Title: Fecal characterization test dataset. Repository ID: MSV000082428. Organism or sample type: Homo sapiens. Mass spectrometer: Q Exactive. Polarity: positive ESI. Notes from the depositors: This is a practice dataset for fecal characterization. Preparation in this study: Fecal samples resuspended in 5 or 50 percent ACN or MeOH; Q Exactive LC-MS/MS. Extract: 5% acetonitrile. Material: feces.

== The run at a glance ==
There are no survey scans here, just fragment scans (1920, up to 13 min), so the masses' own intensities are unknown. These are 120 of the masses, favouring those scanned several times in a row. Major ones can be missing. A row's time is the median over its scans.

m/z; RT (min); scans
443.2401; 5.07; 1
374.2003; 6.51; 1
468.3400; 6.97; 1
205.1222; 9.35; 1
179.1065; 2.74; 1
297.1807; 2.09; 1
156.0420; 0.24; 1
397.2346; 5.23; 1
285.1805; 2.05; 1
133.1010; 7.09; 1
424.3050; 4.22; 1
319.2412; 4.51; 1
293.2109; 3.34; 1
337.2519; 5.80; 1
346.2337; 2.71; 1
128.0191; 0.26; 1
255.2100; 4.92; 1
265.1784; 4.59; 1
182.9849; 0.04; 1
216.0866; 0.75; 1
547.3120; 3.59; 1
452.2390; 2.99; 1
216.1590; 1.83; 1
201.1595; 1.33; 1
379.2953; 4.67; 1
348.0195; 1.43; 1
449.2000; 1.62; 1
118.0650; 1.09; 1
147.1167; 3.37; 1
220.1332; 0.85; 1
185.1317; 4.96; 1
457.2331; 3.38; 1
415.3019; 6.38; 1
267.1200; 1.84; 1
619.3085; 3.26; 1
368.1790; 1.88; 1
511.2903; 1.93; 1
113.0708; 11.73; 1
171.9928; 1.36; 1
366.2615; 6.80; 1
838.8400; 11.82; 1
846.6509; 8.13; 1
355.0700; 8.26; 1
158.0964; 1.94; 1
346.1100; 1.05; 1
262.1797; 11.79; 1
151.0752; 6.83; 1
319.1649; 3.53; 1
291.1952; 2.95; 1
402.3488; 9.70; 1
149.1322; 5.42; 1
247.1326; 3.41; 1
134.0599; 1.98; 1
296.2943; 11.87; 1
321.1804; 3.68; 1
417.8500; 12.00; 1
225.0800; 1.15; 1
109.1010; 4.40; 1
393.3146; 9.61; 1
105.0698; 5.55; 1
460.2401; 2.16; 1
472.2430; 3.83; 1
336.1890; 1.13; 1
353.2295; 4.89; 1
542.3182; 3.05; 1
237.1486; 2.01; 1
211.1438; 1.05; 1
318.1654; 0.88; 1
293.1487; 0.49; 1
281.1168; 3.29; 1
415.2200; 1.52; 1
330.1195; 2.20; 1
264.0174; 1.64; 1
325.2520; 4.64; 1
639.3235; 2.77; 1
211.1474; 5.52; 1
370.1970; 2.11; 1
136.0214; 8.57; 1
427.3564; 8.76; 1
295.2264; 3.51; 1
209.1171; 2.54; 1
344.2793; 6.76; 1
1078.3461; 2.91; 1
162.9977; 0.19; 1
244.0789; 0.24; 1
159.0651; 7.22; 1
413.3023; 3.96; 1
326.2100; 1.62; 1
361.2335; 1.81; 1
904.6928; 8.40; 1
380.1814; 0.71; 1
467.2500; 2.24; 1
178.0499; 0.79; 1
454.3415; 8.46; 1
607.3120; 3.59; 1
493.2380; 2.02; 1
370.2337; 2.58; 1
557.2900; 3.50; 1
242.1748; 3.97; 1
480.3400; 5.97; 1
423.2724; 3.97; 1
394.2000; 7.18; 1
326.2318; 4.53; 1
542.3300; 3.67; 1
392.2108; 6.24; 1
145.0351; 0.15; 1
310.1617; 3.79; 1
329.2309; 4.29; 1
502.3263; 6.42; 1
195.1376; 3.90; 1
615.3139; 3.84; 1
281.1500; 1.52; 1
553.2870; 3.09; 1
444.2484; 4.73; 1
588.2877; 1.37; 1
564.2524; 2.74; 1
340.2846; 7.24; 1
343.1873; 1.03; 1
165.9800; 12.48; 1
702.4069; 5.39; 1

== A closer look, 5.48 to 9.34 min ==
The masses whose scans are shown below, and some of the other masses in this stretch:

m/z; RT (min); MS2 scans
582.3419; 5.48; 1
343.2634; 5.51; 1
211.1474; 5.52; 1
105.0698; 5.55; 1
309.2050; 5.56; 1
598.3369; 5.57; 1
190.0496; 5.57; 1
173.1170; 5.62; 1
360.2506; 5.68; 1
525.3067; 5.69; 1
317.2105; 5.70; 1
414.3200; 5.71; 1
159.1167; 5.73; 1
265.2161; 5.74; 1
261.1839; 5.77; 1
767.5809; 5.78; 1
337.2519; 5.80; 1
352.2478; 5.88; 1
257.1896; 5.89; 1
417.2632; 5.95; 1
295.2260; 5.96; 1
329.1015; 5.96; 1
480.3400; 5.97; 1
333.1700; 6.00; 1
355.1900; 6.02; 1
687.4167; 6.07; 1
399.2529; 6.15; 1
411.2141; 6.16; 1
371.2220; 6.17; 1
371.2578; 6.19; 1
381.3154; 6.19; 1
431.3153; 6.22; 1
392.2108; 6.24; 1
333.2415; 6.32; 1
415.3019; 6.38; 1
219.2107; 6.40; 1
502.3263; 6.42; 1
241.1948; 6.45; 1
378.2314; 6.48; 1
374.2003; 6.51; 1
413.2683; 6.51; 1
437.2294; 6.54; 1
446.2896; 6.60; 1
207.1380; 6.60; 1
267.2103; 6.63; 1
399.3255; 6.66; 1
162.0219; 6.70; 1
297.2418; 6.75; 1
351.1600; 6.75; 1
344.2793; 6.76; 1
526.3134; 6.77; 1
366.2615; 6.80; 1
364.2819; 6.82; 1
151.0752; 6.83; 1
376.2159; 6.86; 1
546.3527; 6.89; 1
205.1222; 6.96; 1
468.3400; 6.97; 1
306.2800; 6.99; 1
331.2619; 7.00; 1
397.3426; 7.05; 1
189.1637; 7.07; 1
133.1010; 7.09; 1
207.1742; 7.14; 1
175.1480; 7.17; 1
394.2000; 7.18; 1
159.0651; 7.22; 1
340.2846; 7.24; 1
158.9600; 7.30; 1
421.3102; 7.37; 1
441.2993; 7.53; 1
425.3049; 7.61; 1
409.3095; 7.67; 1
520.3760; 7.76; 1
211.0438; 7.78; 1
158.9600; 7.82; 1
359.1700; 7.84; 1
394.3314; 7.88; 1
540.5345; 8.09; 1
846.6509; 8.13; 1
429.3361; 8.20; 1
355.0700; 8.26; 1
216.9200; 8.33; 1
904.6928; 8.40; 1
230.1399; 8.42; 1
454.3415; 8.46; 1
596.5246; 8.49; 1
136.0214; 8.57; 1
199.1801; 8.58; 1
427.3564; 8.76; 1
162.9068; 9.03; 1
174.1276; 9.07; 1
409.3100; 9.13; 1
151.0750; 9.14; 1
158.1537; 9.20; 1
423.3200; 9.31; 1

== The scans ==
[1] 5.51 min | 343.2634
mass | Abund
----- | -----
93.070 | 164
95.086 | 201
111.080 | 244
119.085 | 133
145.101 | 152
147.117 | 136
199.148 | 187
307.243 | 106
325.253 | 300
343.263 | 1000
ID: Ion formula C23H35O2+; adduct and structure open. Confidence 1.00.
Assigned peaks: 93.070: C7H9+ | 95.086: C7H11+ | 111.080: C7H11O+ | 119.085: C9H11+ | 145.101: C11H13+ | 147.117: C11H15+ | 199.148: C15H19+ | 307.243: C23H31+ | 325.253: C23H33O+ | 343.263: precursor

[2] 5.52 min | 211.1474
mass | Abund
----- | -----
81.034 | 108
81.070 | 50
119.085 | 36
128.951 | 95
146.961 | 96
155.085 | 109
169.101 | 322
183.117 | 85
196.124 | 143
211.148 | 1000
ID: Ion formula C16H19+; adduct and structure open. May be an in-source fragment. Confidence 0.98.
Assigned peaks: 81.070: C6H9+ | 119.085: C9H11+ | 155.085: C12H11+ | 169.101: C13H13+ | 183.117: C14H15+ | 196.124: C15H16+• | 211.148: precursor

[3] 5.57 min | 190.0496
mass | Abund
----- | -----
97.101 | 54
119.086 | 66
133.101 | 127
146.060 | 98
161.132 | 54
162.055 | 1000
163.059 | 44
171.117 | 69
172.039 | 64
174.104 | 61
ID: Likely formula C10H7NO3 ([M+H]+, ion C10H8NO3+). Confidence 0.93.
Assigned peaks: 146.060: C9H8NO+ | 162.055: C9H8NO2+ | 172.039: C10H6NO2+
Possible structures for C10H7NO3 [M+H]+ (probability): Kynurenic acid, O=C(O)c1cc(=O)c2ccccc2[nH]1 (0.09) | 8-hydroxy-2-quinolinecarboxylic acid, O=C(O)c1ccc2cccc(O)c2n1 (0.09) | not listed (0.82)

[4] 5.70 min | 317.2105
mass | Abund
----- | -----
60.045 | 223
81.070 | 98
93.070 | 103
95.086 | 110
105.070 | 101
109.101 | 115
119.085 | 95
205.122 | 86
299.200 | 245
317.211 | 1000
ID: Ion formula C20H29O3+; adduct and structure open. Confidence 1.00.
Assigned peaks: 81.070: C6H9+ | 93.070: C7H9+ | 95.086: C7H11+ | 105.070: C8H9+ | 109.101: C8H13+ | 119.085: C9H11+ | 205.122: C13H17O2+ | 299.200: C20H27O2+ | 317.211: precursor

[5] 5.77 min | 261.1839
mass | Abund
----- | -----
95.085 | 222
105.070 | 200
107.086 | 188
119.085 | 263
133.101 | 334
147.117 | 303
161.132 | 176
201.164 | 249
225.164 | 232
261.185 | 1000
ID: Ion formula C17H25O2+; adduct and structure open. May be an in-source fragment. Confidence 1.00.
Assigned peaks: 95.085: C7H11+ | 105.070: C8H9+ | 107.086: C8H11+ | 119.085: C9H11+ | 133.101: C10H13+ | 147.117: C11H15+ | 161.132: C12H17+ | 201.164: C15H21+ | 225.164: C17H21+ | 261.185: precursor

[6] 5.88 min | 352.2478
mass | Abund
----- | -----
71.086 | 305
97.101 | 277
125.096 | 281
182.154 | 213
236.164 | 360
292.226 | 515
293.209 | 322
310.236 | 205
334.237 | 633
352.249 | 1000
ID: Ion formula C20H34NO4+; adduct and structure open. Confidence 0.99.
Assigned peaks: 71.086: C5H11+ | 97.101: C7H13+ | 125.096: C8H13O+ | 182.154: C11H20NO+ | 236.164: C14H22NO2+ | 292.226: C18H30NO2+ | 310.236: C18H32NO3+ | 334.237: C20H32NO3+ | 352.249: precursor

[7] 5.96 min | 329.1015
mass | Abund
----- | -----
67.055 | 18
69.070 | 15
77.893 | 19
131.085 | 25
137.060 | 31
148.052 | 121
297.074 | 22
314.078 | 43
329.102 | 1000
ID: Likely formula C18H16O6 ([M+H]+, ion C18H17O6+). Confidence 0.96.
Assigned peaks: 67.055: C5H7+ | 69.070: C5H9+ | 131.085: C10H11+ | 137.060: C8H9O2+ | 148.052: C9H8O2+• | 314.078: C17H14O6+• | 329.102: precursor

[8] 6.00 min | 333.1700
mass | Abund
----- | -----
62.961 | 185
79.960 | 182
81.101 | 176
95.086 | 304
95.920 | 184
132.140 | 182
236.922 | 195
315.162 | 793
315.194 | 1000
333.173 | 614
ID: Best ion formula, uncertain: C19H25O5+. This spectrum alone may not be enough to confirm it.

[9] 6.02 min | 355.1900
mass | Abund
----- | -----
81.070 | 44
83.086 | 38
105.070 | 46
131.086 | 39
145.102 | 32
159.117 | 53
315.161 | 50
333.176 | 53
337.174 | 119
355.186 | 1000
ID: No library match. No confident formula. By mass alone: 159.117 C12H15+, 145.102 C11H13+, 131.086 C10H11+, 105.070 C8H9+, 83.086 C6H11+, 81.070 C6H9+.

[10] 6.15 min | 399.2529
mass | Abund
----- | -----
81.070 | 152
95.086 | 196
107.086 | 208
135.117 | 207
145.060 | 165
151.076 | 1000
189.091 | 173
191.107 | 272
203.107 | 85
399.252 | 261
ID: Ion formula C25H35O4+; adduct and structure open. Confidence 1.00. Class: Prenol lipids.
Assigned peaks: 81.070: C6H9+ | 95.086: C7H11+ | 107.086: C8H11+ | 135.117: C10H15+ | 151.076: C9H11O2+ | 189.091: C12H13O2+ | 191.107: C12H15O2+ | 203.107: C13H15O2+ | 399.252: precursor

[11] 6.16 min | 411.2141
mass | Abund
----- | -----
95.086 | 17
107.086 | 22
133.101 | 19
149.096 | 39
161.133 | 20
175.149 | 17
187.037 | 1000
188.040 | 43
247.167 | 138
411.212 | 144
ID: Likely formula C23H32O5 ([M+Na]+, ion C23H32NaO5+). Confidence 0.97.
Assigned peaks: 187.037: C9H8NaO3+ | 247.167: C14H24NaO2+ | 411.212: precursor

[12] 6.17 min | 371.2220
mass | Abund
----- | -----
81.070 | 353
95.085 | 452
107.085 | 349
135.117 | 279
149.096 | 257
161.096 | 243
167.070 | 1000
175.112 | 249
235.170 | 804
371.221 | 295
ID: Best ion formula, uncertain: C23H31O4+. Confidence 0.84.
Assigned peaks: 81.070: C6H9+ | 95.085: C7H11+ | 107.085: C8H11+ | 135.117: C10H15+ | 149.096: C10H13O+ | 161.096: C11H13O+ | 167.070: C9H11O3+ | 175.112: C12H15O+ | 235.170: C15H23O2+ | 371.221: precursor

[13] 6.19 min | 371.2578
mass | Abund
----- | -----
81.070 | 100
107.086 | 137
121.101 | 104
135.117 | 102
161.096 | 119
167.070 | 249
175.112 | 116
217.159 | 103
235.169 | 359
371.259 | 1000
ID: C24H34O3, [M+H]+: CC(CCC(=O)O)C1CCC2C3=CC=C4CC(=O)CCC4(C)C3CCC21C or an isomer (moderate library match).
Assigned peaks: 107.086: C8H11+ | 121.101: C9H13+ | 135.117: C10H15+ | 161.096: C11H13O+ | 175.112: C12H15O+ | 217.159: C15H21O+ | 235.169: C15H23O2+ | 371.259: precursor

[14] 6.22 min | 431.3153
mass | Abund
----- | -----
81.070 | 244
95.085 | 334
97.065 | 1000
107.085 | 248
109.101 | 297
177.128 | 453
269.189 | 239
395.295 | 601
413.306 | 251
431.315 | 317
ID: C27H42O4, [M+H]+: CC(CCCC(C)C1CCC2C3C(O)CC4=CC(=O)CCC4(C)C3CCC12C)C(=O)O or an isomer (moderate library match). The spectrum does not separate it from CC(CCCC(C)C1CCC2C3C(O)C=C4CC(=O)CCC4(C)C3CCC12C)C(=O)O.
Assigned peaks: 81.070: C6H9+ | 95.085: C7H11+ | 97.065: C6H9O+ | 107.085: C8H11+ | 109.101: C8H13+ | 177.128: C12H17O+ | 269.189: C19H25O+ | 395.295: C27H39O2+ | 413.306: C27H41O3+ | 431.315: precursor

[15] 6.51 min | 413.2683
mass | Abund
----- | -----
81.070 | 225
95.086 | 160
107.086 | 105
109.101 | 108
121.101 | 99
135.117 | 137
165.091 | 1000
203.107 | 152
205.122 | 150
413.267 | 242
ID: Best ion formula, uncertain: C26H37O4+. Confidence 0.89.
Assigned peaks: 81.070: C6H9+ | 95.086: C7H11+ | 107.086: C8H11+ | 109.101: C8H13+ | 121.101: C9H13+ | 135.117: C10H15+ | 165.091: C10H13O2+ | 203.107: C13H15O2+ | 205.122: C13H17O2+ | 413.267: precursor

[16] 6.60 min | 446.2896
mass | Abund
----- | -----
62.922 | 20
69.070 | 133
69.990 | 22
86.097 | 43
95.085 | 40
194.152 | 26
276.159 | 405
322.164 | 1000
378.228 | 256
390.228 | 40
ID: Precursor ion composition C26H40NO5+; no structure assigned.
Assigned peaks: 69.070: C5H9+ | 86.097: C5H12N+ | 276.159: C16H22NO3+ | 322.164: C17H24NO5+ | 378.228: C21H32NO5+ | 390.228: C22H32NO5+

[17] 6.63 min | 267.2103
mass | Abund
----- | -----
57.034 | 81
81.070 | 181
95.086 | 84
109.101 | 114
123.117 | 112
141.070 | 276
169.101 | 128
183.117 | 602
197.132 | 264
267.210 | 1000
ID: Ion formula C20H27+; adduct and structure open. Confidence 0.98.
Assigned peaks: 81.070: C6H9+ | 95.086: C7H11+ | 109.101: C8H13+ | 123.117: C9H15+ | 141.070: C11H9+ | 169.101: C13H13+ | 183.117: C14H15+ | 197.132: C15H17+ | 267.210: precursor

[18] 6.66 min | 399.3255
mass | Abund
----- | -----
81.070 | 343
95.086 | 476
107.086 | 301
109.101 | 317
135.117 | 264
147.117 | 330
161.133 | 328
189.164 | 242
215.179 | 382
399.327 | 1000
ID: Ion formula C27H43O2+; adduct and structure open. Confidence 1.00. Class: Steroids and steroid derivatives.
Assigned peaks: 81.070: C6H9+ | 95.086: C7H11+ | 107.086: C8H11+ | 109.101: C8H13+ | 135.117: C10H15+ | 147.117: C11H15+ | 161.133: C12H17+ | 189.164: C14H21+ | 215.179: C16H23+ | 399.327: precursor
Possible structures (probability): 3-hydroxy-5-cholestenoic acid, CC(CCCC(C)C1CCC2C3CC=C4CC(O)CCC4(C)C3CCC12C)C(=O)O as [M+H-H2O]+ (0.07) | 3beta,7beta-Dihydroxy-5beta-cholestan-26-oic acid, CC(CCCC(C)C1CCC2C3C(O)CC4CC(O)CCC4(C)C3CCC12C)C(=O)O as [M+H-2H2O]+ (0.06) | not listed (0.87)

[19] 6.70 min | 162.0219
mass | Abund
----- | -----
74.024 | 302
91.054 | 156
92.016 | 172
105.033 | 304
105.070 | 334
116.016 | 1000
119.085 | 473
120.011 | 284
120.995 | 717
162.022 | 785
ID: Ion formula C5H8NO3S+; adduct and structure open. Confidence 0.99. Class: Carboxylic acids and derivatives.
Assigned peaks: 74.024: C2H4NO2+ | 92.016: C2H6NOS+ | 116.016: C4H6NOS+ | 120.011: C3H6NO2S+ | 120.995: C3H5O3S+ | 162.022: precursor

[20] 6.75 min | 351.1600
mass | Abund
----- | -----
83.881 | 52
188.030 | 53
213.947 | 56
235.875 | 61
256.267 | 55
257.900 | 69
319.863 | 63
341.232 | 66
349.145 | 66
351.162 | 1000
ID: Best ion formula, uncertain: C23H19N4+. A better scan would help confirm this.

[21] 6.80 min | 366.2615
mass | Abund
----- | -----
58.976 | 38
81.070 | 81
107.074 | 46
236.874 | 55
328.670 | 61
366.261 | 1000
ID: Ion formula C19H37NNaO4+; adduct and structure open. Another ion of the same compound would help confirm this.

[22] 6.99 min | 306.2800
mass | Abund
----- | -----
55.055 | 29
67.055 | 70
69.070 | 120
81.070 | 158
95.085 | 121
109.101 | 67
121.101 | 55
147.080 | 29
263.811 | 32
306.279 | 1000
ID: Ion formula C20H36NO+; adduct and structure open. Confidence 0.99.
Assigned peaks: 55.055: C4H7+ | 67.055: C5H7+ | 69.070: C5H9+ | 81.070: C6H9+ | 95.085: C7H11+ | 109.101: C8H13+ | 121.101: C9H13+ | 147.080: C10H11O+ | 306.279: precursor

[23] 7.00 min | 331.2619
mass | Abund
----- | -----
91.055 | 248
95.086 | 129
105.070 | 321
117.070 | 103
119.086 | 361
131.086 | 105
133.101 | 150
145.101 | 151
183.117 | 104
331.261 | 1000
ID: Ion formula C22H35O2+; adduct and structure open. Confidence 1.00.
Assigned peaks: 91.055: C7H7+ | 95.086: C7H11+ | 105.070: C8H9+ | 117.070: C9H9+ | 119.086: C9H11+ | 131.086: C10H11+ | 133.101: C10H13+ | 145.101: C11H13+ | 331.261: precursor

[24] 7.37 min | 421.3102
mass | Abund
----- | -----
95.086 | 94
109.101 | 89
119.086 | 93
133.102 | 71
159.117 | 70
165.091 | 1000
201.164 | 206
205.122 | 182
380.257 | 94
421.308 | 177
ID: Ion formula C29H41O2+; adduct and structure open. Confidence 0.92.
Assigned peaks: 95.086: C7H11+ | 109.101: C8H13+ | 119.086: C9H11+ | 133.102: C10H13+ | 159.117: C12H15+ | 165.091: C10H13O2+ | 201.164: C15H21+ | 205.122: C13H17O2+ | 421.308: precursor

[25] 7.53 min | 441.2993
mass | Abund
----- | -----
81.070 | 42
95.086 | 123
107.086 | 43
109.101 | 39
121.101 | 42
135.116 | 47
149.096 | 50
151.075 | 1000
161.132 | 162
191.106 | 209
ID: Ion formula C28H41O4+; adduct and structure open. Confidence 1.00.
Assigned peaks: 81.070: C6H9+ | 95.086: C7H11+ | 107.086: C8H11+ | 121.101: C9H13+ | 135.116: C10H15+ | 149.096: C10H13O+ | 151.075: C9H11O2+ | 161.132: C12H17+ | 191.106: C12H15O2+

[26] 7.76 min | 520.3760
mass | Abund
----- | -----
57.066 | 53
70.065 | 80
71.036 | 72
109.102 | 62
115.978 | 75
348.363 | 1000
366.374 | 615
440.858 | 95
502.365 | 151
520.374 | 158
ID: Likely the lipid LPE O-22:2 (C27H54NO6P, [M+H]+). Confidence 0.84.
Assigned peaks: 70.065: C4H8N+ | 109.102: C8H13+ | 348.363: C24H46N+ | 366.374: C24H48NO+ | 502.365: C27H53NO5P+ | 520.374: precursor

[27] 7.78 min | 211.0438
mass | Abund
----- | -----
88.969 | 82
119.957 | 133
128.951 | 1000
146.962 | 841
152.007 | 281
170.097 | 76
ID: Reads as inorganic or metal-containing ion. Confidence 0.80.

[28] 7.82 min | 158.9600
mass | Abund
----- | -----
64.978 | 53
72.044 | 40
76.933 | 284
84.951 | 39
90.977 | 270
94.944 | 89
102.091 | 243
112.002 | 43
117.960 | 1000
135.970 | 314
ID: Reads as inorganic or metal-containing ion. Confidence 0.80.

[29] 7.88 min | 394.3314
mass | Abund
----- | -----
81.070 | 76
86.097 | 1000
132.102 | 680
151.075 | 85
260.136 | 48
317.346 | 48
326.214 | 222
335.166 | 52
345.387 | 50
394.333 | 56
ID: C24H43NO3, [M+H]+: FA 18:2 amide of leucine or an isomer (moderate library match). Double-bond position and branching are not determined.
Assigned peaks: 81.070: C6H9+ | 86.097: C5H12N+ | 132.102: C6H14NO2+ | 394.333: precursor

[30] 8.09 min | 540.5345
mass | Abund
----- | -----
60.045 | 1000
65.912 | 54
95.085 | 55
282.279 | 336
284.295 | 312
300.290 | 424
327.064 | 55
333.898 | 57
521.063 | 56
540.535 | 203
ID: Best ion formula, uncertain: C34H70NO3+. Confidence 0.74.
Assigned peaks: 60.045: C2H6NO+ | 95.085: C7H11+ | 282.279: C18H36NO+ | 284.295: C18H38NO+ | 300.290: C18H38NO2+ | 540.535: precursor

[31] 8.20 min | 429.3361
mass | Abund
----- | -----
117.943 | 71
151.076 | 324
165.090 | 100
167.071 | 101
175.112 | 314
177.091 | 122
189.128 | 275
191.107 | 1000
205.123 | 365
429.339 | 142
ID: Ion formula C28H45O3+; adduct and structure open. Confidence 1.00.
Assigned peaks: 151.076: C9H11O2+ | 165.090: C10H13O2+ | 167.071: C9H11O3+ | 175.112: C12H15O+ | 177.091: C11H13O2+ | 189.128: C13H17O+ | 191.107: C12H15O2+ | 205.123: C13H17O2+ | 429.339: precursor

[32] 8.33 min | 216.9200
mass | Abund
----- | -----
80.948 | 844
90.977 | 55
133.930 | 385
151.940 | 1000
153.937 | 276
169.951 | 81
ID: Reads as inorganic or metal-containing ion. Confidence 0.80.

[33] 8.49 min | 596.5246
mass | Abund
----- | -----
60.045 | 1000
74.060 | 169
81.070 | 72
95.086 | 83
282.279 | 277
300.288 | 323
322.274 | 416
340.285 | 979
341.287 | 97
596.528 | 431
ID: Ion formula C36H70NO5+; adduct and structure open. Confidence 0.91.
Assigned peaks: 60.045: C2H6NO+ | 74.060: C3H8NO+ | 81.070: C6H9+ | 95.086: C7H11+ | 282.279: C18H36NO+ | 322.274: C20H36NO2+ | 340.285: C20H38NO3+ | 596.528: precursor

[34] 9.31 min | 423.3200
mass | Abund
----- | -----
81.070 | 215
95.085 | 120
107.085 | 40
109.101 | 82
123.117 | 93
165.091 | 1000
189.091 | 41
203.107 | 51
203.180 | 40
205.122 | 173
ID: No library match. Formula candidates: C24H43N2O4+, score 0.43. By mass alone: 123.117 C9H15+, 109.101 C8H13+, 95.085 C7H11+, 81.070 C6H9+.

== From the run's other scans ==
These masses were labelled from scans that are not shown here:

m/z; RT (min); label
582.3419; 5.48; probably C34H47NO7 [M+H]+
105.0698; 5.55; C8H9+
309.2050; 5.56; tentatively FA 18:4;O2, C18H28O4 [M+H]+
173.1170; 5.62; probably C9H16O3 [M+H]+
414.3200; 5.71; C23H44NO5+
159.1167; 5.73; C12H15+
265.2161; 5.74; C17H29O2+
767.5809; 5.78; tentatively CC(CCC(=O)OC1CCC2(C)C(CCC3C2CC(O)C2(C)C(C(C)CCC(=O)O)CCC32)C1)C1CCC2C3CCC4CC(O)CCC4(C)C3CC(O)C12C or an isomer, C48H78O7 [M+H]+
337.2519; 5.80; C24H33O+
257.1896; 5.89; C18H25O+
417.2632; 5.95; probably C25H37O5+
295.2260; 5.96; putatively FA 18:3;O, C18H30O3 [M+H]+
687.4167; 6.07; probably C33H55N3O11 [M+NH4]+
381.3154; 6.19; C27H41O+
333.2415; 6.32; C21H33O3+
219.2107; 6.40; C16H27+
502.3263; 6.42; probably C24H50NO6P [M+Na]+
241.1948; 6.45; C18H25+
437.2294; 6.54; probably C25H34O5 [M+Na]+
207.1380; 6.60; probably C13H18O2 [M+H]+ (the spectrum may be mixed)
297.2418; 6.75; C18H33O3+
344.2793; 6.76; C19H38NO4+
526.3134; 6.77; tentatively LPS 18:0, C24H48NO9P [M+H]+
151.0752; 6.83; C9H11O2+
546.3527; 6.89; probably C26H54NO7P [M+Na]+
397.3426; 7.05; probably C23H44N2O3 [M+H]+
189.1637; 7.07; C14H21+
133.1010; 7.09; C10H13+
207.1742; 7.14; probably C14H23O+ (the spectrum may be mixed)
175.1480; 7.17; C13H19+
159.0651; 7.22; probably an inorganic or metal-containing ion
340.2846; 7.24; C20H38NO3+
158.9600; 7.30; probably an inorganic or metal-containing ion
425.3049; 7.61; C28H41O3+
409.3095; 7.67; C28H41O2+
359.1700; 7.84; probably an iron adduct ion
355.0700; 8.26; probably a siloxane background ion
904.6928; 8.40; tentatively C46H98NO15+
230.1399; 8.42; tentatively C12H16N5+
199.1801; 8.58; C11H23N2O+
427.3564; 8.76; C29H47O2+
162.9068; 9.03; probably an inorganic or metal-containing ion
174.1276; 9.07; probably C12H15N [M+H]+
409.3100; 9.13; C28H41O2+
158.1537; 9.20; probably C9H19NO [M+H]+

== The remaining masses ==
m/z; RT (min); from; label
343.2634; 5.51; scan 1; C23H35O2+
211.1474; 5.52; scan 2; C16H19+
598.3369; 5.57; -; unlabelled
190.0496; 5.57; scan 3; probably C10H7NO3 [M+H]+
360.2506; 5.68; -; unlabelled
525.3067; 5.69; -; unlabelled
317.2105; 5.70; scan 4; C20H29O3+
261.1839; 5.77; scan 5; C17H25O2+
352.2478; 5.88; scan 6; C20H34NO4+
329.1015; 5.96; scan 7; probably C18H16O6 [M+H]+
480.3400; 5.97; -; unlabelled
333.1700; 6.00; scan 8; tentatively C19H25O5+
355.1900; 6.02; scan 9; unlabelled
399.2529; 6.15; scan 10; C25H35O4+
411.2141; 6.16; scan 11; probably C23H32O5 [M+Na]+
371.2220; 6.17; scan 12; tentatively C23H31O4+
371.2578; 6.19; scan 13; tentatively CC(CCC(=O)O)C1CCC2C3=CC=C4CC(=O)CCC4(C)C3CCC21C or an isomer, C24H34O3 [M+H]+
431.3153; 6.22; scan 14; tentatively CC(CCCC(C)C1CCC2C3C(O)CC4=CC(=O)CCC4(C)C3CCC12C)C(=O)O or an isomer, C27H42O4 [M+H]+
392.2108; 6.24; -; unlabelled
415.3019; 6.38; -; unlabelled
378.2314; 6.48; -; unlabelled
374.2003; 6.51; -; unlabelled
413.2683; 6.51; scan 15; tentatively C26H37O4+
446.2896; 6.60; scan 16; C26H40NO5+
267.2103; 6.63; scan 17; C20H27+
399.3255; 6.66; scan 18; C27H43O2+
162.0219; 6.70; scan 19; C5H8NO3S+
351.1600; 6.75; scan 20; tentatively C23H19N4+
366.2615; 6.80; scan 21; probably C19H37NNaO4+
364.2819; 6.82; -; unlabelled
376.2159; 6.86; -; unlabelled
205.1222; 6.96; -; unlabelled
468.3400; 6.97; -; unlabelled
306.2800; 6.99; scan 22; C20H36NO+
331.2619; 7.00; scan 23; C22H35O2+
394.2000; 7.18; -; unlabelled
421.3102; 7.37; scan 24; C29H41O2+
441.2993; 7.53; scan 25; C28H41O4+
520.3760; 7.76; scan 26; likely LPE O-22:2, C27H54NO6P [M+H]+
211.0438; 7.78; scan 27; probably an inorganic or metal-containing ion
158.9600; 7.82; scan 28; probably an inorganic or metal-containing ion
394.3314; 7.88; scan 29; tentatively FA 18:2 amide of leucine or an isomer, C24H43NO3 [M+H]+
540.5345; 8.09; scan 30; tentatively C34H70NO3+
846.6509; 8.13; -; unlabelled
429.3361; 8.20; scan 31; C28H45O3+
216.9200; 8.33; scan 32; probably an inorganic or metal-containing ion
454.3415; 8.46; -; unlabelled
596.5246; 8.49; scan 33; C36H70NO5+
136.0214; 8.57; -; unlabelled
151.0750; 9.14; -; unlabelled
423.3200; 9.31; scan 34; unlabelled